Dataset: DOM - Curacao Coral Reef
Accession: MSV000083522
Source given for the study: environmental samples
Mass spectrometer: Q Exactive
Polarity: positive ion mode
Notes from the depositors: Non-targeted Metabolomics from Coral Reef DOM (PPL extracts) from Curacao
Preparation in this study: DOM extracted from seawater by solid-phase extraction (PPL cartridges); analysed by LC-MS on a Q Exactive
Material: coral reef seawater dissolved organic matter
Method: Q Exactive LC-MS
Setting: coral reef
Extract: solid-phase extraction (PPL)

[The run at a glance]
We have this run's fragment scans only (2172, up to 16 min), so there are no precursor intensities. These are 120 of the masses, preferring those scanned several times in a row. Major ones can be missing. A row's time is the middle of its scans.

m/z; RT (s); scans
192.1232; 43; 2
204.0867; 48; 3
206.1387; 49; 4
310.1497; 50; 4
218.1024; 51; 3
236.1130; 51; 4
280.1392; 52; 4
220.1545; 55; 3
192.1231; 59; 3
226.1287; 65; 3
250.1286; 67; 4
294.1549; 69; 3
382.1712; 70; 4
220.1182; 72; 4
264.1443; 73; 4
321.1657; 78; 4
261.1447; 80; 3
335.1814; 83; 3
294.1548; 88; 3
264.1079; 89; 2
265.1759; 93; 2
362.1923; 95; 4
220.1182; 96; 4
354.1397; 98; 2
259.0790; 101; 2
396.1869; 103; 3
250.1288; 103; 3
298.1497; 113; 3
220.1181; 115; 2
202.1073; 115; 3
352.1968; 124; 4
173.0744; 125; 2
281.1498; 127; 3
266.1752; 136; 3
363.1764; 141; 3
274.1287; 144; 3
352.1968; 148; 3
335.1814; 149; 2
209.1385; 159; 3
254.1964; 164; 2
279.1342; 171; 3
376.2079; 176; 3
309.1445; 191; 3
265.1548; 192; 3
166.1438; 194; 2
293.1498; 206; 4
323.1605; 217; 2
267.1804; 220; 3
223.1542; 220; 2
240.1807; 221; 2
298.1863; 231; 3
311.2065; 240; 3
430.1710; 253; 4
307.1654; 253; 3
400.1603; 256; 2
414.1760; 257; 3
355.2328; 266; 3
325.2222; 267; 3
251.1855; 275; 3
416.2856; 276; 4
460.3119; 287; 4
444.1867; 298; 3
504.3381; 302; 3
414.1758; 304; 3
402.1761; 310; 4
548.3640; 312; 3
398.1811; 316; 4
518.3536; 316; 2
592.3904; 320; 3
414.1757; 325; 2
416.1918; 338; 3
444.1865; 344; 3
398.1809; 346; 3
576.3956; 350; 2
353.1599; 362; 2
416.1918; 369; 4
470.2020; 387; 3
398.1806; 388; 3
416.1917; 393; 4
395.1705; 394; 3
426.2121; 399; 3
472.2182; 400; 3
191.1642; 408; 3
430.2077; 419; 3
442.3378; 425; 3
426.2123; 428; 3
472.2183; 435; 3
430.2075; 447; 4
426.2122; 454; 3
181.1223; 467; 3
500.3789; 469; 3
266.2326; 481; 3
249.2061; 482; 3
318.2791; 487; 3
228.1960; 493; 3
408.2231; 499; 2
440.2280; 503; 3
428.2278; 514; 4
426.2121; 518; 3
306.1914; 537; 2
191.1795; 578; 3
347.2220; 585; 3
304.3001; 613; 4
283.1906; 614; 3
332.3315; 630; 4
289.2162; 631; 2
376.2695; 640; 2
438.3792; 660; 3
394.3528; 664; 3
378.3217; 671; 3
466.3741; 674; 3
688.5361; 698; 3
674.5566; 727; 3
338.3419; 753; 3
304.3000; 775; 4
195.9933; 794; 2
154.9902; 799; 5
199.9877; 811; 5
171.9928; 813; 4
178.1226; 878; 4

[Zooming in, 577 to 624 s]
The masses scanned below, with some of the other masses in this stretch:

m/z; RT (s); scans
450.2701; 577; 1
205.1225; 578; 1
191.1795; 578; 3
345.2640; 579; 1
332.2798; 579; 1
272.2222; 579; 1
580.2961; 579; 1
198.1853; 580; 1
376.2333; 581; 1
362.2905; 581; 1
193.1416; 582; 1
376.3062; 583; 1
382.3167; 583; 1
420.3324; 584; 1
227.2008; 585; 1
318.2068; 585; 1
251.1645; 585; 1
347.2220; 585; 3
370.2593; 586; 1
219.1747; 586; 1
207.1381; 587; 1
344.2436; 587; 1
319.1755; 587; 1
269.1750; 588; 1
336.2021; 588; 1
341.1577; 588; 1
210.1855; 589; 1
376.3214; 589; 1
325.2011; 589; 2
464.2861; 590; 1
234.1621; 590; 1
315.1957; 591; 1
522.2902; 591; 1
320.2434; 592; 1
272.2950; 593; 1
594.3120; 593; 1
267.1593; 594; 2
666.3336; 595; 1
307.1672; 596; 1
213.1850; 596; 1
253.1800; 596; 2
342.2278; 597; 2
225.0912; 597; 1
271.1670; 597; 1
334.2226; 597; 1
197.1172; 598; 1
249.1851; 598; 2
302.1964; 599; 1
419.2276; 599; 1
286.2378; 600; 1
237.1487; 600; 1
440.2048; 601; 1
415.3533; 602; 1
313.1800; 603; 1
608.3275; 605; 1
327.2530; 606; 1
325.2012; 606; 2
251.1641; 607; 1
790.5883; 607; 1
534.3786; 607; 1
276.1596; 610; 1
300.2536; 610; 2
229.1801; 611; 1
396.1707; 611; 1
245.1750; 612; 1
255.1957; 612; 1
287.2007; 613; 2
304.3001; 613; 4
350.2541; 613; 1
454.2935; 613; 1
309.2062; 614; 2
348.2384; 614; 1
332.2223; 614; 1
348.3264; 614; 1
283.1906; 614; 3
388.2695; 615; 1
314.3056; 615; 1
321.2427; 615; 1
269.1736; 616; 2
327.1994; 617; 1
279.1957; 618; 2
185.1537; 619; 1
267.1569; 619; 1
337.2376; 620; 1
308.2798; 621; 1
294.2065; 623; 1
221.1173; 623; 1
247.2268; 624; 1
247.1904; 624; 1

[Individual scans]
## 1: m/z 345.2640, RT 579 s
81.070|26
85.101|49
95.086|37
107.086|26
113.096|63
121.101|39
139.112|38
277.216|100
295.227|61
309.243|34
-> Tentatively the lipid FA 18:1;O3 methyl ester (C19H36O5, [M+H]+). Confidence 0.54.
Peaks:
- 309.243 C19H33O3+ (loss of 2 H2O)
- 295.227 C18H31O3+
- 277.216 C18H29O2+
- 139.112 C9H15O+
- 121.101 C9H13+
- 113.096 C7H13O+
- 107.086 C8H11+
- 95.086 C7H11+
- 85.101 C6H13+
- 81.070 C6H9+

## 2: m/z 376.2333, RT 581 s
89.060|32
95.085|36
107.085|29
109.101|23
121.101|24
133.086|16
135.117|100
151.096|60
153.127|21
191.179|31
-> Ion C18H34NO7+, likely [M+NH4]+ of C18H30O7; structure open. Confidence 0.84.
Peaks:
- 191.179 C14H23+ (loss of C4H11NO7)
- 153.127 C10H17O+
- 151.096 C6H15O4+
- 135.117 C10H15+
- 133.086 C6H13O3+
- 121.101 C9H13+
- 109.101 C8H13+
- 107.085 C8H11+
- 95.085 C7H11+
- 89.060 C4H9O2+

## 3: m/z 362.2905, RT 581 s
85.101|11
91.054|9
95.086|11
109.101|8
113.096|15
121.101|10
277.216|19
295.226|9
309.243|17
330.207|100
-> Comes out with scan 1, and together they fit one molecule, C19H36O5, as [M+H]+ there and [M+NH4]+ here. The ion is then C19H40NO5+.

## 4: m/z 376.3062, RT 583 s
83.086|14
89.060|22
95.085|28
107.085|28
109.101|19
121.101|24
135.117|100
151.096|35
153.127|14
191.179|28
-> Ion C20H42NO5+, likely [M+NH4]+ of C20H38O5; structure open. Confidence 0.89.
Peaks:
- 191.179 C14H23+
- 153.127 C10H17O+
- 151.096 C6H15O4+
- 135.117 C10H15+
- 121.101 C9H13+
- 109.101 C8H13+
- 107.085 C8H11+
- 95.085 C7H11+
- 83.086 C6H11+

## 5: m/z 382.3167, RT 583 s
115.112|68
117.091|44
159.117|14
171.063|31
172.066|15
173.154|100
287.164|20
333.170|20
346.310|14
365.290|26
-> Ion C19H44NO6+, likely [M+NH4]+ of C19H40O6; structure open. A better scan would help confirm this. Confidence 0.92.
Candidates for C19H40O6 [M+NH4]+, with the chance of each:
- 5,8,11,14-tetramethyl-4,7,10,13,16-pentaoxaicosan-2-ol, CCCCOCC(C)OCC(C)OCC(C)OCC(C)OCC(C)O, p=0.06
- CCCCOC(C)COC(C)COC(C)COC(C)COC(C)CO, p=0.04
- not listed, p=0.90
Peaks:
- 365.290 C19H41O6+ (loss of NH3)
- 173.154 C10H21O2+
- 159.117 C12H15+
- 117.091 C6H13O2+
- 115.112 C7H15O+

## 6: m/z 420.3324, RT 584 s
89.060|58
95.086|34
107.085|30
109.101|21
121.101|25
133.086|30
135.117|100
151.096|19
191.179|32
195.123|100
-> Ion C22H46NO6+, likely [M+NH4]+ of C22H42O6; structure open. Confidence 0.91.
Peaks:
- 195.123 C8H19O5+
- 191.179 C14H23+
- 151.096 C6H15O4+
- 135.117 C10H15+
- 121.101 C9H13+
- 109.101 C8H13+
- 107.085 C8H11+
- 95.086 C7H11+

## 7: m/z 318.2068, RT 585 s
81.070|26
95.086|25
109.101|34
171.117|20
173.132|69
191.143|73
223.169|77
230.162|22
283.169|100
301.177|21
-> The ion is C19H28NO3+. Confidence 1.00.
Peaks:
- 283.169 C19H23O2+ (loss of H2O + NH3)
- 223.169 C14H23O2+ (loss of C5H5NO)
- 191.143 C13H19O+ (loss of C6H9NO2)
- 173.132 C13H17+ (loss of C6H11NO3)
- 171.117 C13H15+ (loss of C6H13NO3)
- 109.101 C8H13+
- 95.086 C7H11+
- 81.070 C6H9+

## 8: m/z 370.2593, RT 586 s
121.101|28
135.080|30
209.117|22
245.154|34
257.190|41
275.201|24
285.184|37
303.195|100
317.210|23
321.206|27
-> Ion C20H36NO5+, likely [M+NH4]+ of C20H32O5; structure open. Confidence 0.98.
Peaks:
- 321.206 C19H29O4+
- 317.210 C20H29O3+ (loss of 2 H2O + NH3)
- 303.195 C19H27O3+
- 285.184 C19H25O2+
- 275.201 C18H27O2+
- 257.190 C18H25O+
- 209.117 C12H17O3+ (loss of C8H19NO2)
- 135.080 C9H11O+
- 121.101 C9H13+

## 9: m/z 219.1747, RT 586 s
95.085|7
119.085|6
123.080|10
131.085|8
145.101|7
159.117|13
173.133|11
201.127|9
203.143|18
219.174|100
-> The ion is C15H23O+. Confidence 1.00.
Peaks:
- 219.174 C15H23O+ (precursor)
- 203.143 C14H19O+ (loss of CH4)
- 173.133 C13H17+ (loss of C2H6O)
- 159.117 C12H15+ (loss of C3H8O)
- 145.101 C11H13+ (loss of C4H10O)
- 131.085 C10H11+ (loss of C5H12O)
- 123.080 C8H11O+ (loss of C7H12)
- 119.085 C9H11+ (loss of C6H12O)
- 95.085 C7H11+ (loss of C8H12O)

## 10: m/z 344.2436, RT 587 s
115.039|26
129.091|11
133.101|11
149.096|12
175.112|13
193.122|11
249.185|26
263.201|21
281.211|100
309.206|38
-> Ion C18H34NO5+, likely [M+NH4]+ of C18H30O5; structure open. Confidence 0.99.
Peaks:
- 309.206 C18H29O4+ (loss of H2O + NH3)
- 281.211 C17H29O3+ (loss of CH5NO2)
- 263.201 C17H27O2+
- 249.185 C16H25O2+
- 175.112 C12H15O+
- 149.096 C10H13O+
- 133.101 C10H13+
- 129.091 C7H13O2+
- 115.039 C5H7O3+

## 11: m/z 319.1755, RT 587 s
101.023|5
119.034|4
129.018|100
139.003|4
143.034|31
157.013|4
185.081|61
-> Ion C15H27O7+, likely [M+H]+ of C15H26O7; structure open. Confidence 0.98.
Candidates for C15H26O7 [M+H]+, with the chance of each:
- CCCCOC(=O)CC(O)(CC(=O)OCCCC)C(=O)OC (in silico), p=0.12
- CCCCOC(=O)CC(O)(CC(=O)OC)C(=O)OCCCC (in silico), p=0.07
- CCCCOC(CC(=O)OC)(CC(=O)OCCC)C(=O)OC, p=0.03
- not listed, p=0.78
Peaks:
- 185.081 C9H13O4+ (loss of C6H14O3)
- 157.013 C6H5O5+
- 143.034 C6H7O4+ (loss of C9H20O3)
- 129.018 C5H5O4+ (loss of C10H22O3)
- 119.034 C4H7O4+
- 101.023 C4H5O3+

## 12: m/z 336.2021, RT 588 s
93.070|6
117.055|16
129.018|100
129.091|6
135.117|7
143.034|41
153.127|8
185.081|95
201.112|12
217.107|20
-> Comes out with scan 11, and the two masses fit one molecule, C15H26O7, as [M+H]+ there and [M+NH4]+ here. The ion is then C15H30NO7+.
Candidates for C15H26O7 [M+NH4]+, with the chance of each:
- CCCCOC(=O)CC(O)(CC(=O)OCCCC)C(=O)OC (in silico), p=0.08
- CCCCOC(=O)CC(O)(CC(=O)OC)C(=O)OCCCC (in silico), p=0.04
- not listed, p=0.88
Peaks:
- 217.107 C10H17O5+ (loss of C5H13NO2)
- 201.112 C10H17O4+ (loss of C5H13NO3)
- 153.127 C10H17O+ (loss of C5H13NO6)
- 143.034 C6H7O4+
- 135.117 C10H15+
- 129.091 C7H13O2+
- 129.018 C5H5O4+
- 117.055 C5H9O3+
- 93.070 C7H9+

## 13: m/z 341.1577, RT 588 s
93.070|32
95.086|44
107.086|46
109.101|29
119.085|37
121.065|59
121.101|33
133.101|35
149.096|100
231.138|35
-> Comes out with scan 11, and together they fit one molecule, C15H26O7, as [M+H]+ there and [M+Na]+ here. That would make the ion C15H26NaO7+.
Peaks:
- 149.096 C10H13O+
- 133.101 C10H13+
- 121.101 C9H13+
- 121.065 C8H9O+
- 119.085 C9H11+
- 109.101 C8H13+
- 107.086 C8H11+
- 95.086 C7H11+
- 93.070 C7H9+

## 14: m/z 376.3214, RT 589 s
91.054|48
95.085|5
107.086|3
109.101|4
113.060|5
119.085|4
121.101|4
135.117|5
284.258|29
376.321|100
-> Ion C24H42NO2+, likely [M]+ of C24H42NO2; structure open. Confidence 0.88.
Peaks:
- 376.321 C24H42NO2+ (precursor)
- 284.258 C17H34NO2+ (loss of C7H8)
- 135.117 C10H15+
- 121.101 C9H13+
- 119.085 C9H11+
- 113.060 C6H9O2+
- 109.101 C8H13+
- 107.086 C8H11+
- 95.085 C7H11+
- 91.054 C7H7+

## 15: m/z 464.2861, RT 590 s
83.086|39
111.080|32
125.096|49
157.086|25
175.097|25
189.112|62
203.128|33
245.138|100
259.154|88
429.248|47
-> Ion C22H42NO9+, likely [M+NH4]+ of C22H38O9; structure open. Confidence 0.95.
Candidates for C22H38O9 [M+NH4]+, with the chance of each:
- COC(=O)CCCCCCCC(=O)OCC(O)COC(=O)CCCCCCCC(=O)O (in silico), p=0.05
- COC(=O)CCCCCCCC(=O)OC(CO)COC(=O)CCCCCCCC(=O)O (in silico), p=0.04
- COC(=O)CCCCCCCC(=O)OCC(CO)OC(=O)CCCCCCCC(=O)O (in silico), p=0.04
- not listed, p=0.87
Peaks:
- 429.248 C22H37O8+ (loss of H2O + NH3)
- 259.154 C13H23O5+
- 245.138 C12H21O5+
- 203.128 C10H19O4+
- 189.112 C9H17O4+
- 175.097 C8H15O4+
- 157.086 C8H13O3+
- 125.096 C8H13O+
- 111.080 C7H11O+
- 83.086 C6H11+

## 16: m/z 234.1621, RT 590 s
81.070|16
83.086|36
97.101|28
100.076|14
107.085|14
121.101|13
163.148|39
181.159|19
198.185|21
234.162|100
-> Tentative composition C12H25ClNO+. Confidence 0.79.
Peaks:
- 234.162 C12H25ClNO+ (precursor)
- 198.185 C12H24NO+ (loss of HCl)
- 121.101 C9H13+
- 107.085 C8H11+
- 100.076 C5H10NO+ (loss of C7H15Cl)
- 97.101 C7H13+ (loss of C5H12ClNO)
- 83.086 C6H11+ (loss of C6H14ClNO)
- 81.070 C6H9+

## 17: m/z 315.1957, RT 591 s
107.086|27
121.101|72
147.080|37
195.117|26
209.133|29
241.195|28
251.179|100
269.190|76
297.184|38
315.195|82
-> The ion is C20H27O3+. Confidence 1.00.
Peaks:
- 315.195 C20H27O3+ (precursor)
- 269.190 C19H25O+ (loss of CH2O2)
- 251.179 C19H23+ (loss of CH2O2 + H2O)
- 241.195 C18H25+ (loss of C2H2O3)
- 209.133 C16H17+ (loss of C4H10O3)
- 195.117 C15H15+ (loss of C5H12O3)
- 147.080 C10H11O+ (loss of C10H16O2)
- 121.101 C9H13+ (loss of C11H14O3)
- 107.086 C8H11+

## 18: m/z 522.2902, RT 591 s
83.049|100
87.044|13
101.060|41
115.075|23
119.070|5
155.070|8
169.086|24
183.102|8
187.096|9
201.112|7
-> Ion C24H44NO11+, likely [M+NH4]+ of C24H40O11; structure open. Confidence 0.96. Class: Carboxylic acids and derivatives.
Peaks:
- 201.112 C10H17O4+
- 187.096 C9H15O4+
- 183.102 C10H15O3+
- 169.086 C9H13O3+
- 155.070 C8H11O3+
- 119.070 C5H11O3+
- 115.075 C6H11O2+
- 101.060 C5H9O2+
- 87.044 C4H7O2+
- 83.049 C5H7O+

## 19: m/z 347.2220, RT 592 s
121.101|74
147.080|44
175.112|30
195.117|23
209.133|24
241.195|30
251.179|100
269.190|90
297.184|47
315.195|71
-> Ion C21H31O4+, likely [M+H]+ of C21H30O4; structure open. Confidence 0.90.
Peaks:
- 315.195 C20H27O3+ (loss of CH4O)
- 297.184 C20H25O2+
- 269.190 C19H25O+ (loss of C2H6O3)
- 251.179 C19H23+
- 241.195 C18H25+ (loss of C3H6O4)
- 175.112 C12H15O+ (loss of C9H16O3)
- 147.080 C10H11O+
- 121.101 C9H13+

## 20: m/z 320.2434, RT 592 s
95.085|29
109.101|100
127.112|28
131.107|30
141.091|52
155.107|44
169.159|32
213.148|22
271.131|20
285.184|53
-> Tentative composition C16H34NO5+. This ion alone may not settle the call. Confidence 0.62.
Peaks:
- 169.159 C11H21O+ (loss of C5H13NO4)
- 155.107 C9H15O2+
- 141.091 C8H13O2+
- 131.107 C7H15O2+ (loss of C9H19NO3)
- 127.112 C8H15O+ (loss of C8H19NO4)
- 109.101 C8H13+
- 95.085 C7H11+

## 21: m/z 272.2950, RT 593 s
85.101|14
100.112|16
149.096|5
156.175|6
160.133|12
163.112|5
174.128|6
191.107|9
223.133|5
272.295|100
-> Ion C17H38NO+, likely [M+H]+ of C17H37NO; structure open.

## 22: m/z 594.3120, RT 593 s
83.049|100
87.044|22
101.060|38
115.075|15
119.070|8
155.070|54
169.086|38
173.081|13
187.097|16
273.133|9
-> Ion C27H48NO13+, likely [M+NH4]+ of C27H44O13; structure open. Confidence 0.98.
Peaks:
- 273.133 C13H21O6+
- 187.097 C9H15O4+
- 173.081 C8H13O4+
- 169.086 C9H13O3+
- 155.070 C8H11O3+
- 119.070 C5H11O3+
- 115.075 C6H11O2+
- 101.060 C5H9O2+
- 87.044 C4H7O2+
- 83.049 C5H7O+

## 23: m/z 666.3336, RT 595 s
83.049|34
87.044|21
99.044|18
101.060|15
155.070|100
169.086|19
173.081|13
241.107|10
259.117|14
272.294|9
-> Ion C30H52NO15+, likely [M+NH4]+ of C30H48O15; structure open. Confidence 0.94.
Peaks:
- 272.294 C17H38NO+
- 259.117 C12H19O6+
- 241.107 C12H17O5+
- 173.081 C8H13O4+
- 169.086 C9H13O3+
- 155.070 C8H11O3+
- 101.060 C5H9O2+
- 99.044 C5H7O2+
- 87.044 C4H7O2+
- 83.049 C5H7O+

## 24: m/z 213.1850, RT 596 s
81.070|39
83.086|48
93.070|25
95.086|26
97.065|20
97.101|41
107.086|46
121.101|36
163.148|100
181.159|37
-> The ion is C13H25O2+. Confidence 1.00.
Candidates for C13H26O3 [M+H-H2O]+, with the chance of each:
- methyl 5-hydroxydodecanoate, CCCCCCCC(O)CCCC(=O)OC, p=0.07
- methyl 10-hydroxydodecanoate, CCC(O)CCCCCCCCC(=O)OC, p=0.05
- methyl 4-hydroxydodecanoate, CCCCCCCCC(O)CCC(=O)OC, p=0.03
- not listed, p=0.85
Peaks:
- 181.159 C12H21O+ (loss of CH4O)
- 163.148 C12H19+
- 107.086 C8H11+
- 97.101 C7H13+ (loss of C6H12O2)
- 97.065 C6H9O+ (loss of C7H16O)
- 95.086 C7H11+ (loss of C6H14O2)
- 93.070 C7H9+
- 83.086 C6H11+ (loss of C7H14O2)
- 81.070 C6H9+ (loss of C7H16O2)

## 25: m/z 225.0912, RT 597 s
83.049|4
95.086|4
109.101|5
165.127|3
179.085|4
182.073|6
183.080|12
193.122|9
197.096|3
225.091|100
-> The ion is C15H13O2+.

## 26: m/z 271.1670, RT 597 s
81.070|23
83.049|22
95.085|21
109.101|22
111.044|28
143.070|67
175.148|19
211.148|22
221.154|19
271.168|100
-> The ion is C16H24NaO2+. This ion alone may not settle the call. Confidence 0.95.
Peaks:
- 271.168 C16H24NaO2+ (precursor)
- 221.154 C14H21O2+ (loss of C2H3Na)
- 211.148 C16H19+
- 175.148 C13H19+ (loss of C3H5NaO2)
- 111.044 C6H7O2+ (loss of C10H17Na)
- 109.101 C8H13+ (loss of C8H11NaO2)
- 95.085 C7H11+ (loss of C9H13NaO2)
- 83.049 C5H7O+ (loss of C11H17NaO)
- 81.070 C6H9+ (loss of C10H15NaO2)

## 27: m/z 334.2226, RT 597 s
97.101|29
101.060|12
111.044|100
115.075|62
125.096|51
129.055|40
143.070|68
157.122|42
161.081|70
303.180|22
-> Ion C16H32NO6+, likely [M+NH4]+ of C16H28O6; structure open. Confidence 0.99. Class: Fatty Acyls.
Peaks:
- 303.180 C15H27O6+ (loss of CH5N)
- 161.081 C7H13O4+ (loss of C9H19NO2)
- 157.122 C9H17O2+ (loss of C7H15NO4)
- 143.070 C7H11O3+ (loss of C9H21NO3)
- 129.055 C6H9O3+
- 125.096 C8H13O+
- 115.075 C6H11O2+
- 111.044 C6H7O2+
- 101.060 C5H9O2+
- 97.101 C7H13+

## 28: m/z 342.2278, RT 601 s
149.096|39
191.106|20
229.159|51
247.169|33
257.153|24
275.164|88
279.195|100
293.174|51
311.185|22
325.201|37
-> Ion C18H32NO5+, likely [M+NH4]+ of C18H28O5; structure open. Confidence 0.99.
Peaks:
- 325.201 C18H29O5+ (loss of NH3)
- 311.185 C17H27O5+ (loss of CH5N)
- 293.174 C17H25O4+
- 279.195 C17H27O3+ (loss of CH5NO2)
- 275.164 C17H23O3+
- 257.153 C17H21O2+
- 247.169 C16H23O2+
- 229.159 C16H21O+
- 149.096 C10H13O+ (loss of C8H19NO4)

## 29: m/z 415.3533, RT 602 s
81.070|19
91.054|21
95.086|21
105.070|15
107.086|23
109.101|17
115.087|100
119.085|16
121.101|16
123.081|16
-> Ion C23H47N2O4+, likely [M+H]+ of C23H46N2O4; structure open. Confidence 0.96.
Peaks:
- 123.081 C8H11O+
- 121.101 C9H13+
- 119.085 C9H11+
- 115.087 C5H11N2O+
- 109.101 C8H13+
- 107.086 C8H11+
- 105.070 C8H9+
- 95.086 C7H11+
- 91.054 C7H7+
- 81.070 C6H9+

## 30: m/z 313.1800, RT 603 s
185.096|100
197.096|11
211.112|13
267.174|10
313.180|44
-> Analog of 1,4a-dimethyl-9-oxo-7-propan-2-yl-3,4,10,10a-tetrahydro-2H-phenanthrene-1-carboxylic acid (CC(C)c1ccc2c(c1)C(=O)CC1C(C)(C(=O)O)CCCC21C); mass difference -2.0157, -H2. Ion C20H25O3+, neutral C20H24O3. Probably two fewer hydrogens (one more ring or double bond); the site is not known. The scaffold is a hypothesis.
Peaks:
- 313.180 C20H25O3+ (precursor)
- 267.174 C19H23O+ (loss of CH2O2)
- 211.112 C15H15O+ (loss of C5H10O2)
- 197.096 C14H13O+ (loss of C6H12O2)
- 185.096 C13H13O+ (loss of C7H12O2)

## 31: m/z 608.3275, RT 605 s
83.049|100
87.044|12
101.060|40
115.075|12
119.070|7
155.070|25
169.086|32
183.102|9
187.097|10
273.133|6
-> Ion C28H50NO13+, likely [M+NH4]+ of C28H46O13; structure open. Confidence 0.96.
Peaks:
- 273.133 C13H21O6+
- 187.097 C9H15O4+
- 183.102 C10H15O3+
- 169.086 C9H13O3+
- 155.070 C8H11O3+
- 119.070 C5H11O3+
- 115.075 C6H11O2+
- 101.060 C5H9O2+
- 87.044 C4H7O2+
- 83.049 C5H7O+

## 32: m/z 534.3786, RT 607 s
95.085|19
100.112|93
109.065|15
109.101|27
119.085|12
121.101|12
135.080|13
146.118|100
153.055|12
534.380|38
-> The ion is C31H52NO6+. Confidence 0.94.
Peaks:
- 534.380 C31H52NO6+ (precursor)
- 153.055 C8H9O3+
- 146.118 C7H16NO2+
- 135.080 C9H11O+
- 121.101 C9H13+
- 119.085 C9H11+
- 109.101 C8H13+
- 109.065 C7H9O+
- 100.112 C6H14N+
- 95.085 C7H11+

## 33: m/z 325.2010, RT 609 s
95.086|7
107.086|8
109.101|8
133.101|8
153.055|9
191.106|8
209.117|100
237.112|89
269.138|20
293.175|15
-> Ion C18H29O5+, likely [M+H]+ of C18H28O5; structure open. Confidence 0.74.
Peaks:
- 293.175 C17H25O4+ (loss of CH4O)
- 269.138 C14H21O5+ (loss of C4H8)
- 237.112 C13H17O4+ (loss of C5H12O)
- 209.117 C12H17O3+ (loss of C6H12O2)
- 191.106 C12H15O2+ (loss of C6H14O3)
- 153.055 C8H9O3+ (loss of C10H20O2)
- 133.101 C10H13+ (loss of C8H16O5)
- 109.101 C8H13+
- 107.086 C8H11+
- 95.086 C7H11+

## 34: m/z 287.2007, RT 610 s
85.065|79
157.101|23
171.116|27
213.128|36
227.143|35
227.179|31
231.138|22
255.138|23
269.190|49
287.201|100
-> The ion is C19H27O2+. Confidence 1.00.
Peaks:
- 287.201 C19H27O2+ (precursor)
- 269.190 C19H25O+ (loss of H2O)
- 231.138 C15H19O2+ (loss of C4H8)
- 227.179 C17H23+ (loss of C2H4O2)
- 227.143 C16H19O+ (loss of C3H8O)
- 213.128 C15H17O+ (loss of C4H10O)
- 171.116 C13H15+ (loss of C6H12O2)
- 157.101 C12H13+ (loss of C7H14O2)
- 85.065 C5H9O+

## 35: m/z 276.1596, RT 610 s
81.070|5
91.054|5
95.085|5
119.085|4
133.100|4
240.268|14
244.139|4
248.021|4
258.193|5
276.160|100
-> Tentative composition C16H22NO3+.

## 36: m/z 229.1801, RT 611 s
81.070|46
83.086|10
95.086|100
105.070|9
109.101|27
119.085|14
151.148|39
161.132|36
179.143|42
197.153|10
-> Ion C13H25O3+, likely [M+H]+ of C13H24O3; structure open. Confidence 0.94.
Peaks:
- 197.153 C12H21O2+ (loss of CH4O)
- 179.143 C12H19O+
- 161.132 C12H17+
- 151.148 C11H19+ (loss of C2H6O3)
- 119.085 C9H11+
- 109.101 C8H13+ (loss of C5H12O3)
- 105.070 C8H9+
- 95.086 C7H11+ (loss of C6H14O3)
- 83.086 C6H11+ (loss of C7H14O3)
- 81.070 C6H9+ (loss of C7H16O3)

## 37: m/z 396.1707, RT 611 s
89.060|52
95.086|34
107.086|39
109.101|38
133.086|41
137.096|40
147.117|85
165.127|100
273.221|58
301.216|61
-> Small ions: 165.127 C11H17O+, 147.117 C11H15+, 137.096 C9H13O+, 133.086 C6H13O3+, 109.101 C8H13+, 107.086 C8H11+, 95.086 C7H11+, 89.060 C4H9O2+. Possible markers: 133.086 (polyethylene glycol unit), 89.060 (polyethylene glycol unit). No formula scored well. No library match.

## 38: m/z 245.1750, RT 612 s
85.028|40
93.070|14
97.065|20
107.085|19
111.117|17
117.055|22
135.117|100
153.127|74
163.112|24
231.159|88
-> Ion C13H25O4+, likely [M+H]+ of C13H24O4; structure open. Confidence 0.94.
Peaks:
- 231.159 C12H23O4+ (loss of CH2)
- 163.112 C11H15O+
- 153.127 C10H17O+ (loss of C3H8O3)
- 135.117 C10H15+
- 117.055 C5H9O3+ (loss of C8H16O)
- 111.117 C8H15+ (loss of C5H10O4)
- 107.085 C8H11+
- 97.065 C6H9O+ (loss of C7H16O3)
- 93.070 C7H9+
- 85.028 C4H5O2+ (loss of C9H20O2)

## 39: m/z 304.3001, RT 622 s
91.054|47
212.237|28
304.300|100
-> The ion is C21H38N+. Confidence 1.00.
Peaks:
- 304.300 C21H38N+ (precursor)
- 212.237 C14H30N+ (loss of C7H8)
- 91.054 C7H7+

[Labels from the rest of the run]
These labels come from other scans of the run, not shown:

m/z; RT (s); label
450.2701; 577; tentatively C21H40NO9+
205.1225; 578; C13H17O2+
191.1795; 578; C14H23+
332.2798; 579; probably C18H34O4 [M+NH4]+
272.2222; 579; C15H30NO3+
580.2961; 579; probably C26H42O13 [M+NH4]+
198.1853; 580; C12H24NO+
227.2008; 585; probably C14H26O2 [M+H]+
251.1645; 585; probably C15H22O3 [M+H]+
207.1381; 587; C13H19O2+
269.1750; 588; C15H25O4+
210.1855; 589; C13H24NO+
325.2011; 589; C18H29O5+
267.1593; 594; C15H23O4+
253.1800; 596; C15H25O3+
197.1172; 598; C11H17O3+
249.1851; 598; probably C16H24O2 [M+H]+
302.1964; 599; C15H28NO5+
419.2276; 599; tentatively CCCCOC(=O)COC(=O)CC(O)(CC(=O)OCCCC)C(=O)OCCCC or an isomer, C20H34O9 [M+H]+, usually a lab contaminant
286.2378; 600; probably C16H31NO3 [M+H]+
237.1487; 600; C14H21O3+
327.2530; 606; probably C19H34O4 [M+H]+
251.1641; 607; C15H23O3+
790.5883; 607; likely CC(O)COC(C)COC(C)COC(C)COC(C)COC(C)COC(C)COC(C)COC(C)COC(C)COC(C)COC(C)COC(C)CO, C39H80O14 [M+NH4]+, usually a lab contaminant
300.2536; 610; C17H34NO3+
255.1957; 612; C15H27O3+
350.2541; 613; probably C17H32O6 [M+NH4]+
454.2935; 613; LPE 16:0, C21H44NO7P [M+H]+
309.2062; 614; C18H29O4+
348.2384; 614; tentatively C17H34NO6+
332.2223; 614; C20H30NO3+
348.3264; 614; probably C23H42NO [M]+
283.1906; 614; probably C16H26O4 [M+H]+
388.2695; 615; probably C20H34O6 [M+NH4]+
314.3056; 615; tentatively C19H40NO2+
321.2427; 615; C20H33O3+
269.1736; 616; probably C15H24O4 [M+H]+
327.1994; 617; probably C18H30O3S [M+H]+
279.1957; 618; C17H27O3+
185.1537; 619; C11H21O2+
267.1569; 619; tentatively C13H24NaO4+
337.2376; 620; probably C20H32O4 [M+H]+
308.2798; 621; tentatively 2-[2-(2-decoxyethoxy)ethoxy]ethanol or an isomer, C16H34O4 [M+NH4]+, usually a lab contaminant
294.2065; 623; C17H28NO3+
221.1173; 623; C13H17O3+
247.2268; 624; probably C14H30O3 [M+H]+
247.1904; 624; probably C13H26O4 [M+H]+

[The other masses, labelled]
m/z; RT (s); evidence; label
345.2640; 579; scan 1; tentatively FA 18:1;O3 methyl ester, C19H36O5 [M+H]+
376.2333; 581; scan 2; probably C18H30O7 [M+NH4]+
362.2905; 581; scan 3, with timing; probably [M+NH4]+ of the molecule that gives 345.2640 (tentatively FA 18:1;O3 methyl ester)
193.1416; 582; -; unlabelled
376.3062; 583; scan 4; probably C20H38O5 [M+NH4]+
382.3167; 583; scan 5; probably C19H40O6 [M+NH4]+
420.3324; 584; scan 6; probably C22H42O6 [M+NH4]+
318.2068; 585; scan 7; C19H28NO3+
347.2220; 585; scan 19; probably C21H30O4 [M+H]+
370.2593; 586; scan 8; probably C20H32O5 [M+NH4]+
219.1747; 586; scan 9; C15H23O+
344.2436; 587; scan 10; probably C18H30O5 [M+NH4]+
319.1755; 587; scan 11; probably C15H26O7 [M+H]+
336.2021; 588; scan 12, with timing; probably [M+NH4]+ of the molecule that gives 319.1755 (C15H26O7)
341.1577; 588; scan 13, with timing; probably [M+Na]+ of the molecule that gives 319.1755 (C15H26O7)
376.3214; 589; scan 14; probably C24H42NO2 [M]+
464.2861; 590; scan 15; probably C22H38O9 [M+NH4]+
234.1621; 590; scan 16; tentatively C12H25ClNO+
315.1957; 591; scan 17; C20H27O3+
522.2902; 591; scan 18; probably C24H40O11 [M+NH4]+
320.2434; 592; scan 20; tentatively C16H34NO5+
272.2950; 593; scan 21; probably C17H37NO [M+H]+
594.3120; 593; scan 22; probably C27H44O13 [M+NH4]+
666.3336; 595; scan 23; probably C30H48O15 [M+NH4]+
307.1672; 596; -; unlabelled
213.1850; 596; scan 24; C13H25O2+
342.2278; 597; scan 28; probably C18H28O5 [M+NH4]+
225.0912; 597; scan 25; probably C15H13O2+
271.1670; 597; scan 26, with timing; probably [M+Na]+ of the molecule that gives 249.1851 (C16H24O2)
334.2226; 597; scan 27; probably C16H28O6 [M+NH4]+
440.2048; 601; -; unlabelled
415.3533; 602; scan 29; probably C23H46N2O4 [M+H]+
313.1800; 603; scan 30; C20H25O3+
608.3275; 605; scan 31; probably C28H46O13 [M+NH4]+
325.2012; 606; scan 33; probably C18H28O5 [M+H]+
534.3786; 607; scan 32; C31H52NO6+
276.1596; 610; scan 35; tentatively C16H22NO3+
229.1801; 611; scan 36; probably C13H24O3 [M+H]+
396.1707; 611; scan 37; unlabelled
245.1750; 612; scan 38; probably C13H24O4 [M+H]+
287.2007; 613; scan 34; C19H27O2+
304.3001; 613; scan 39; C21H38N+

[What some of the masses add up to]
- At 579 s, 2 masses probably come from one molecule, tentatively FA 18:1;O3 methyl ester (C19H36O5): 345.2640 [M+H]+ and 362.2905 [M+NH4]+.
- At 587 s, 3 masses probably come from one molecule, C15H26O7: 319.1755 [M+H]+, 341.1577 [M+Na]+ and 336.2021 [M+NH4]+.
- At 598 s, 2 masses probably come from one molecule, C16H24O2: 249.1851 [M+H]+ and 271.1670 [M+Na]+.